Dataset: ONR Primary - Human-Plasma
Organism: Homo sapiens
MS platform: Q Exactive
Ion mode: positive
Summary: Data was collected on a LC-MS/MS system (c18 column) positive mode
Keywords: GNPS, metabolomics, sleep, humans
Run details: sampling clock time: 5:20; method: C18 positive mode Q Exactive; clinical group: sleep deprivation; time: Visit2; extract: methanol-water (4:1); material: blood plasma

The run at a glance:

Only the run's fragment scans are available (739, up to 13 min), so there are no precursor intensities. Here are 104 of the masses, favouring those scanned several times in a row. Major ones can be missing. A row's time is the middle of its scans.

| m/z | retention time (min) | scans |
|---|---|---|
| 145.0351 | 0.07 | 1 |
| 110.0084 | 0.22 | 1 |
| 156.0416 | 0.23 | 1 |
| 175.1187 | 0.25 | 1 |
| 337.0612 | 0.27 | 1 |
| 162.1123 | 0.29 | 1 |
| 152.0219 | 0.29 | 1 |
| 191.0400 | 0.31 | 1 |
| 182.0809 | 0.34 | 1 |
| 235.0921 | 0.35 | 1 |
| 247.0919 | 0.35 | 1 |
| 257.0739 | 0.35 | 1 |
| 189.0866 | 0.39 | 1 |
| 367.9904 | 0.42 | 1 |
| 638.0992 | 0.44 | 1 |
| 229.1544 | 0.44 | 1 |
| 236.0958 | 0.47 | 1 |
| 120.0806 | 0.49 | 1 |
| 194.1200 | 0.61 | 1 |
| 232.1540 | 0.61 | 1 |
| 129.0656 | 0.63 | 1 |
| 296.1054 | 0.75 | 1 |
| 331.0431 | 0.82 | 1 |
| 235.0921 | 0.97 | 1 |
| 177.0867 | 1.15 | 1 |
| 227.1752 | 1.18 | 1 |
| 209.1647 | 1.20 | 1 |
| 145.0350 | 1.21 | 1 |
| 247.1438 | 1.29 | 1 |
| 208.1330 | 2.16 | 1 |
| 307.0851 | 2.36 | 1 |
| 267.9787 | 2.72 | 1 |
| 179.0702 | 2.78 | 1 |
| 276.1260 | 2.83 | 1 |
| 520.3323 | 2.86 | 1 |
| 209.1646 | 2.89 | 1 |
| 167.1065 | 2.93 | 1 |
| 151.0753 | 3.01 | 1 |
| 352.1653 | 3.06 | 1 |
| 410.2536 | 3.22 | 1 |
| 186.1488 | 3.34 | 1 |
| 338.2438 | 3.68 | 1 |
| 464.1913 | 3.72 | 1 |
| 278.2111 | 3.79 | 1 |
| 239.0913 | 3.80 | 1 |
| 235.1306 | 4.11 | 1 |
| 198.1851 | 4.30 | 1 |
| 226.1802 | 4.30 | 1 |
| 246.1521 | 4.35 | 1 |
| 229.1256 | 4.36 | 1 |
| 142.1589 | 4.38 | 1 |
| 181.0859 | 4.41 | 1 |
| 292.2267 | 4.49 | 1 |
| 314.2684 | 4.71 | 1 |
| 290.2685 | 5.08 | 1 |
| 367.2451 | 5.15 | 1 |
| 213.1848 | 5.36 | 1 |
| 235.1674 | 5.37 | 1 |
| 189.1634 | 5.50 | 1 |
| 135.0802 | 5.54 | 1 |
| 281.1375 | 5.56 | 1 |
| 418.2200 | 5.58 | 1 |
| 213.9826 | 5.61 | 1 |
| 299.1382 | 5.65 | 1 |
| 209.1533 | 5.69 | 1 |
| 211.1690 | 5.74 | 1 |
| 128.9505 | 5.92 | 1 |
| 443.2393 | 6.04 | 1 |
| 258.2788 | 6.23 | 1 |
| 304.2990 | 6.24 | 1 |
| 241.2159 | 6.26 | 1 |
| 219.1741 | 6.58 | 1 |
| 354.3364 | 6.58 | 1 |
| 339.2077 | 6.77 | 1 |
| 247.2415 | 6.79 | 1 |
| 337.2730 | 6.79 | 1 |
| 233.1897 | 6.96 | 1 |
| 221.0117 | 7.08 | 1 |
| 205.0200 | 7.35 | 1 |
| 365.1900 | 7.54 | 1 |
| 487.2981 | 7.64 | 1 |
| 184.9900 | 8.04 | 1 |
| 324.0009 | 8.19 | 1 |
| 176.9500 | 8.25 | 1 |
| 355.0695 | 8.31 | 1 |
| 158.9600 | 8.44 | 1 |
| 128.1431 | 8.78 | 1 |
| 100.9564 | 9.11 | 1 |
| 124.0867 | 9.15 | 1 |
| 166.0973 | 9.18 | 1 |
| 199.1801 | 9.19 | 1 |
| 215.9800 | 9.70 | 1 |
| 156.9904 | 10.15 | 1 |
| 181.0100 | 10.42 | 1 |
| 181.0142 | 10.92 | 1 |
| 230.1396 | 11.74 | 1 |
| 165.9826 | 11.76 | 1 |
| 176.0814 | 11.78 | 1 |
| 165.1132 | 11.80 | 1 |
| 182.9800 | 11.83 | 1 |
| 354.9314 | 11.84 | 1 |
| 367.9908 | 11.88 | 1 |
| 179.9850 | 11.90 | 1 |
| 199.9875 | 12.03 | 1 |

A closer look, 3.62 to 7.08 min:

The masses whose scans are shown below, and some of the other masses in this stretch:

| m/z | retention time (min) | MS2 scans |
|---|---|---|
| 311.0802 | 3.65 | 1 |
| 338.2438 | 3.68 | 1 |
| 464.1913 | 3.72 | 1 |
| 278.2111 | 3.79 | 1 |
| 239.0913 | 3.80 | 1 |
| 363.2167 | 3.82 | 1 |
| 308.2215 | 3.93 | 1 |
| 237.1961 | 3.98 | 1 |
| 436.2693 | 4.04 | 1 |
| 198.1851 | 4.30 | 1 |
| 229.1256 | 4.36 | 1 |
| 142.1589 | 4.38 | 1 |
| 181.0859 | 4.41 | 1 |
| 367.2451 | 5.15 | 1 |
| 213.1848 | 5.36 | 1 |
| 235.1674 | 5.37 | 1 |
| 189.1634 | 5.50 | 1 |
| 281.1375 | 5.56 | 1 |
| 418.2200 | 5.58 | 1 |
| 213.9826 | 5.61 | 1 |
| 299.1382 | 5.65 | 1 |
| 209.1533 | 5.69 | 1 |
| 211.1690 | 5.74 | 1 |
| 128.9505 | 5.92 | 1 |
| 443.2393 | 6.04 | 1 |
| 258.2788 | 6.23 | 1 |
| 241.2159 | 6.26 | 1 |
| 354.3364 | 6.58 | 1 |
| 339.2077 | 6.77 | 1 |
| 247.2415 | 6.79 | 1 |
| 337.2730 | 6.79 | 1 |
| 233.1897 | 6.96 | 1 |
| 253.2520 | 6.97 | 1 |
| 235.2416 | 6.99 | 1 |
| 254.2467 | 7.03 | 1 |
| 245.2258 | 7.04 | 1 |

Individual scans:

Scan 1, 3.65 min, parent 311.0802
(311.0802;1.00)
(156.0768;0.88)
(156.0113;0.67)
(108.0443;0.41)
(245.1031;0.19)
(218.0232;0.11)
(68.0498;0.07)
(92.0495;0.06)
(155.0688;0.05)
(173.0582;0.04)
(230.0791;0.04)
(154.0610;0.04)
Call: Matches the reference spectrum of Sulfadimethoxine. Formula C12H14N4O4S, ion [M+H]+, structure c1(OC)cc(NS(=O)(=O)c2ccc(N)cc2)nc(OC)n1. A positional isomer or stereoisomer could give the same spectrum. Class: Benzenoids > Benzene and substituted derivatives.
Peaks:
92.0495: C6H6N+ (piece *c1ccc(N)cc1)
108.0443: C6H6NO+
154.0610: C6H8N3O2+ (piece *Nc1cc(OC)nc(OC)n1)
156.0113: C6H6NO2S+ (piece *S(=O)(=O)c1ccc(N)cc1)
156.0768: C6H10N3O2+ (piece *Nc1cc(OC)nc(OC)n1)
218.0232: C6H8N3O4S+ (piece *S(=O)(=O)Nc1cc(OC)nc(OC)n1)
245.1031: C12H13N4O2+ loss of H2O2S
311.0802: C12H15N4O4S+ precursor

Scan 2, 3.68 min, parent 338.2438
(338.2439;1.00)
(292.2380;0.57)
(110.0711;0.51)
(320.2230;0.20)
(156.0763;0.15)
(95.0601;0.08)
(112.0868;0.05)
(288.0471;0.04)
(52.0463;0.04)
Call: Likely formula C18H31N3O3 ([M+H]+, ion C18H32N3O3+). Class: Carboxylic acids and derivatives.
Peaks:
95.0601: C5H7N2+
110.0711: C5H8N3+
112.0868: C5H10N3+
156.0763: C6H10N3O2+ loss of C12H22O
292.2380: C17H30N3O+ loss of CH2O2
338.2439: C18H32N3O3+ precursor
Structure candidates for C18H31N3O3 [M+H]+, most likely first:
2-(dodecanoylamino)-3-(1H-imidazol-5-yl)propanoic acid, CCCCCCCCCCCC(=O)NC(Cc1cnc[nH]1)C(=O)O (0.26)
something else (0.74)

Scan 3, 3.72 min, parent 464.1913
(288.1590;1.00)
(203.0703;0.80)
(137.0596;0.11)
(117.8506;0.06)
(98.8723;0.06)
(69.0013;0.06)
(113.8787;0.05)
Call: Likely formula C23H29NO9 ([M+H]+, ion C23H30NO9+). Class: Organooxygen compounds.
Peaks:
137.0596: C8H9O2+
203.0703: C12H11O3+
288.1590: C17H22NO3+ loss of C6H8O6
Structure candidates for C23H29NO9 [M+H]+, most likely first:
COc1cc(C=CC=CC(=O)N2CCCCC2)ccc1OC1OC(C(=O)O)C(O)C(O)C1O (in silico) (0.21)
COc1ccc(C=CC=CC(=O)N2CCCCC2)cc1OC1OC(C(=O)O)C(O)C(O)C1O (in silico) (0.03)
something else (0.76)

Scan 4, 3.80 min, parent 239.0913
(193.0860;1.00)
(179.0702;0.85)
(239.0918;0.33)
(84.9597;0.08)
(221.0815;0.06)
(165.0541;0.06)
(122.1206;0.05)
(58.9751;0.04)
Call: Likely formula C12H14O5 ([M+H]+, ion C12H15O5+).
Peaks:
165.0541: C9H9O3+ loss of C3H6O2
179.0702: C10H11O3+ loss of C2H4O2
193.0860: C11H13O3+ loss of CH2O2
221.0815: C12H13O4+ loss of H2O
239.0918: C12H15O5+ precursor
Structure candidates for C12H14O5 [M+H]+, most likely first:
3-carboxy-4-methyl-5-propylene-2-furanpropanoic acid, CC=Cc1oc(CCC(=O)O)c(C(=O)O)c1C (0.25)
3,4-dimethyl-5-carboxyethyl-2-furanacrylic acid, Cc1c(C=CC(=O)O)oc(CCC(=O)O)c1C (0.14)
CC1=CC(=O)C(CC(=O)O)(CC(=O)O)C(C)=C1 (0.04)
CC1=CC=C(C)C(CC(=O)O)(CC(=O)O)C1=O (0.03)
something else (0.54)

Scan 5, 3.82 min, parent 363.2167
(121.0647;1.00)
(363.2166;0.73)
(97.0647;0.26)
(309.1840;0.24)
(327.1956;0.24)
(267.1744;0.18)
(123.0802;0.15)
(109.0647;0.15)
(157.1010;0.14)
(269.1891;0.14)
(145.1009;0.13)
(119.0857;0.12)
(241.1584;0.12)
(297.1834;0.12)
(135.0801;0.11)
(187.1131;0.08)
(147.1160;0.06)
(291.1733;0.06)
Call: Neutral formula C21H30O5 ([M+H]+); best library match Hydrocortisone, SMILES CC12CCC(=O)C=C1CCC1C2C(O)CC2(C)C1CCC2(O)C(=O)CO. Belongs to Lipids and lipid-like molecules > Steroids and steroid derivatives.
Peaks:
97.0647: C6H9O+
109.0647: C7H9O+
119.0857: C9H11+
121.0647: C8H9O+
123.0802: C8H11O+
135.0801: C9H11O+
145.1009: C11H13+
147.1160: C11H15+
157.1010: C12H13+
241.1584: C17H21O+ loss of C4H10O4
267.1744: C19H23O+
269.1891: C19H25O+ loss of C2H6O4
291.1733: C21H23O+
309.1840: C21H25O2+ loss of 3 H2O
327.1956: C21H27O3+ loss of 2 H2O
363.2166: C21H31O5+ precursor

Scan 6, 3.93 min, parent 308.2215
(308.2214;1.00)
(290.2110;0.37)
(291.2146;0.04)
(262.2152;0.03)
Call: Likely formula C18H29NO3 ([M+H]+, ion C18H30NO3+).
Peaks:
290.2110: C18H28NO2+ loss of H2O
308.2214: C18H30NO3+ precursor
Structure candidates for C18H29NO3 [M+H]+, most likely first:
1-hydroxy-12-(5-hydroxy-6-methylpyridin-2-yl)dodecan-6-one, Cc1nc(CCCCCCC(=O)CCCCCO)ccc1O (0.06)
12-(4-hydroxyanilino)dodecanoic acid, O=C(O)CCCCCCCCCCCNc1ccc(O)cc1 (0.04)
O=C(O)CC1(CN2CC3(CCCCC3)CC2=O)CCCCC1 (0.03)
something else (0.87)

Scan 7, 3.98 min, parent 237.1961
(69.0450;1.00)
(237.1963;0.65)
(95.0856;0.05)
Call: Likely formula C14H24N2O ([M+H]+, ion C14H25N2O+).
Peaks:
69.0450: C3H5N2+ loss of C11H20O
95.0856: C7H11+ loss of C7H14N2O
237.1963: C14H25N2O+ precursor

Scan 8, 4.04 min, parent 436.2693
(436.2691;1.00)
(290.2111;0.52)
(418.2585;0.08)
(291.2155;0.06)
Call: Best ion formula, uncertain: C24H38NO6+.
Peaks:
290.2111: C18H28NO2+ loss of C6H10O4
418.2585: C24H36NO5+ loss of H2O
436.2691: C24H38NO6+ precursor

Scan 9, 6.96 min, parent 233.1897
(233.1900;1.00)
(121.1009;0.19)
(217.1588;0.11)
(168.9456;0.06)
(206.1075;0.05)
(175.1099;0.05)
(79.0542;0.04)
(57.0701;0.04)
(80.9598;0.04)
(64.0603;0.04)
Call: Composition C16H25O+; not identified further.
Peaks:
57.0701: C4H9+ loss of C12H16O
79.0542: C6H7+ loss of C10H18O
121.1009: C9H13+ loss of C7H12O
217.1588: C15H21O+ loss of CH4
233.1900: C16H25O+ precursor
Structure candidates for C16H24O [M+H]+, most likely first:
CC1C(CCCO)C2CC1C1C3C=CC(C3)C21 (0.14)
CC(C=O)=CCCCC1(C)C2CC3C(C2)C31C (in silico) (0.06)
CCC1C(CCO)C2CC1C1C3C=CC(C3)C21 (0.05)
something else (0.75)

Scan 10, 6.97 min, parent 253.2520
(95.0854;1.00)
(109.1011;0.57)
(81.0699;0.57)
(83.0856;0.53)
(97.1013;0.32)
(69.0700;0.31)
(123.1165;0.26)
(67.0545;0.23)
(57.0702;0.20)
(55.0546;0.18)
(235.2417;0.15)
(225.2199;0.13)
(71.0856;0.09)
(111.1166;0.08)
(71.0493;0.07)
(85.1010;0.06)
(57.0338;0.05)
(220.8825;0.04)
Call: Composition C17H33O+; not identified further.
Peaks:
55.0546: C4H7+ loss of C13H26O
57.0338: C3H5O+ loss of C14H28
57.0702: C4H9+ loss of C13H24O
67.0545: C5H7+ loss of C12H26O
69.0700: C5H9+ loss of C12H24O
71.0493: C4H7O+ loss of C13H26
71.0856: C5H11+ loss of C12H22O
81.0699: C6H9+ loss of C11H24O
83.0856: C6H11+ loss of C11H22O
85.1010: C6H13+ loss of C11H20O
95.0854: C7H11+ loss of C10H22O
97.1013: C7H13+ loss of C10H20O
109.1011: C8H13+ loss of C9H20O
111.1166: C8H15+ loss of C9H18O
123.1165: C9H15+ loss of C8H18O
235.2417: C17H31+ loss of H2O

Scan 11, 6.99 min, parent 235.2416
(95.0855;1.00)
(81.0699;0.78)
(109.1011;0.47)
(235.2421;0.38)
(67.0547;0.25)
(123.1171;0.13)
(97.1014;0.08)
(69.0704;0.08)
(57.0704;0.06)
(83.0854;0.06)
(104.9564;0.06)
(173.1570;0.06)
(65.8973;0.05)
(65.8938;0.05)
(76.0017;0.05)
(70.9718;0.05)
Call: Composition C17H31+; not identified further.
Peaks:
57.0704: C4H9+ loss of C13H22
67.0547: C5H7+ loss of C12H24
69.0704: C5H9+ loss of C12H22
81.0699: C6H9+ loss of C11H22
83.0854: C6H11+ loss of C11H20
95.0855: C7H11+ loss of C10H20
97.1014: C7H13+ loss of C10H18
109.1011: C8H13+ loss of C9H18
123.1171: C9H15+ loss of C8H16
235.2421: C17H31+ precursor
Structure candidates, most likely first:
heptadeca-8,10-dien-7-ol, CCCCCCC=CC=CC(O)CCCCCC as [M+H-H2O]+ (0.14)
heptadeca-9,11-dien-8-ol, CCCCCC=CC=CC(O)CCCCCCC as [M+H-H2O]+ (0.14)
heptadeca-7,9-dien-6-ol, CCCCCCCC=CC=CC(O)CCCCC as [M+H-H2O]+ (0.13)
3Z,6Z,9Z-Heptadecatriene, CCC=CCC=CCC=CCCCCCCC as [M+H]+ (0.08)
something else (0.51)

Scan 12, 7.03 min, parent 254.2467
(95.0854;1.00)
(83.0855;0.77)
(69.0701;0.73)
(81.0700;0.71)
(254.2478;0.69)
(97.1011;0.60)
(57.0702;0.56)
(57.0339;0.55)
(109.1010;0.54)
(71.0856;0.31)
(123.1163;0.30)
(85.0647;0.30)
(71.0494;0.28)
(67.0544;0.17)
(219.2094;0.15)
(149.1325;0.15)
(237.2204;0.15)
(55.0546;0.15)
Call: Formula only (level 4): ion C16H32NO+; adduct uncertain.
Peaks:
55.0546: C4H7+ loss of C12H25NO
57.0339: C3H5O+ loss of C13H27N
57.0702: C4H9+ loss of C12H23NO
67.0544: C5H7+ loss of C11H25NO
69.0701: C5H9+ loss of C11H23NO
71.0494: C4H7O+ loss of C12H25N
71.0856: C5H11+ loss of C11H21NO
81.0700: C6H9+ loss of C10H23NO
83.0855: C6H11+ loss of C10H21NO
85.0647: C5H9O+ loss of C11H23N
95.0854: C7H11+ loss of C9H21NO
97.1011: C7H13+ loss of C9H19NO
109.1010: C8H13+ loss of C8H19NO
123.1163: C9H15+ loss of C7H17NO
237.2204: C16H29O+ loss of NH3
254.2478: C16H32NO+ precursor

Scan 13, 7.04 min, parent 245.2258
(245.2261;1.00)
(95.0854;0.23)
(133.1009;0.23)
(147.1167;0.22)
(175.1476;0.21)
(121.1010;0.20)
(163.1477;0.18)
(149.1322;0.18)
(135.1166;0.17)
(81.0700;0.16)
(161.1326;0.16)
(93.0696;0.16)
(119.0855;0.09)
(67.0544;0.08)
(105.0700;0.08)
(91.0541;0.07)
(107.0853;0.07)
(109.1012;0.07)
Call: Composition C18H29+; not identified further.
Peaks:
67.0544: C5H7+ loss of C13H22
81.0700: C6H9+ loss of C12H20
91.0541: C7H7+ loss of C11H22
93.0696: C7H9+ loss of C11H20
95.0854: C7H11+ loss of C11H18
105.0700: C8H9+ loss of C10H20
107.0853: C8H11+ loss of C10H18
109.1012: C8H13+ loss of C10H16
119.0855: C9H11+ loss of C9H18
121.1010: C9H13+ loss of C9H16
133.1009: C10H13+ loss of C8H16
135.1166: C10H15+ loss of C8H14
147.1167: C11H15+ loss of C7H14
149.1322: C11H17+ loss of C7H12
161.1326: C12H17+ loss of C6H12
163.1477: C12H19+ loss of C6H10
175.1476: C13H19+ loss of C5H10
245.2261: C18H29+ precursor

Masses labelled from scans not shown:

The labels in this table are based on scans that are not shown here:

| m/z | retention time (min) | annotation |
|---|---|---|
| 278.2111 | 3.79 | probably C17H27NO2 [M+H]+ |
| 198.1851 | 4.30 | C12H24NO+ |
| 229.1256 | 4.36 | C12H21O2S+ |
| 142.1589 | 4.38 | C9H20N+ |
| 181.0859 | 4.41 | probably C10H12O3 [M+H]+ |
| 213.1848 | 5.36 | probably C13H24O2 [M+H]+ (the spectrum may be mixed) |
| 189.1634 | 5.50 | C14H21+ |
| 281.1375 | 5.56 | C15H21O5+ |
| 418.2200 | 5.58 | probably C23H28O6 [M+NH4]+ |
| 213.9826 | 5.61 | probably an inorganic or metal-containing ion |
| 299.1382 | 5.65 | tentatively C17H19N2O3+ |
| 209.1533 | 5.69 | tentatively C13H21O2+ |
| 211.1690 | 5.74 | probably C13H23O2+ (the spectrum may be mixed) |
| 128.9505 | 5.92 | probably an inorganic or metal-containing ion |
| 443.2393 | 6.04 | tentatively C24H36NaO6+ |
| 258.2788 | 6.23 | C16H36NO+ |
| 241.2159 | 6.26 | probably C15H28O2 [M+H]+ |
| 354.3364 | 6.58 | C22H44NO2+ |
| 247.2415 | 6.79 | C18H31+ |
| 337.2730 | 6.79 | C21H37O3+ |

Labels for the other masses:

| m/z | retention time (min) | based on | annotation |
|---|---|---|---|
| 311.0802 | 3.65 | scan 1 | putatively Sulfadimethoxine, C12H14N4O4S [M+H]+, often an added standard |
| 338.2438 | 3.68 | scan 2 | probably C18H31N3O3 [M+H]+ |
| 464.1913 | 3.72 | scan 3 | probably C23H29NO9 [M+H]+ |
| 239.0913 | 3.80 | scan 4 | probably C12H14O5 [M+H]+ |
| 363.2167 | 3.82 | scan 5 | putatively Hydrocortisone, C21H30O5 [M+H]+ |
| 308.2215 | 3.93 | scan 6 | probably C18H29NO3 [M+H]+ |
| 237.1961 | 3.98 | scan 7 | probably C14H24N2O [M+H]+ |
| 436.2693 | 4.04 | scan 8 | tentatively C24H38NO6+ |
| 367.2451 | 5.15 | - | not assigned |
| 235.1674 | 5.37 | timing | probably [M+Na]+ of the molecule that gives 213.1848 (C13H24O2) |
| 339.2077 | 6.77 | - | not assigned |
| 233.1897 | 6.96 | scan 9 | C16H25O+ |
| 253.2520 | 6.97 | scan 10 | C17H33O+ |
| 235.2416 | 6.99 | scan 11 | C17H31+ |
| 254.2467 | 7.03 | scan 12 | C16H32NO+ |
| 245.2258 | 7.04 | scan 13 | C18H29+ |

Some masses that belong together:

- At 5.36 min, 2 masses probably come from one molecule, C13H24O2: 213.1848 [M+H]+ and 235.1674 [M+Na]+.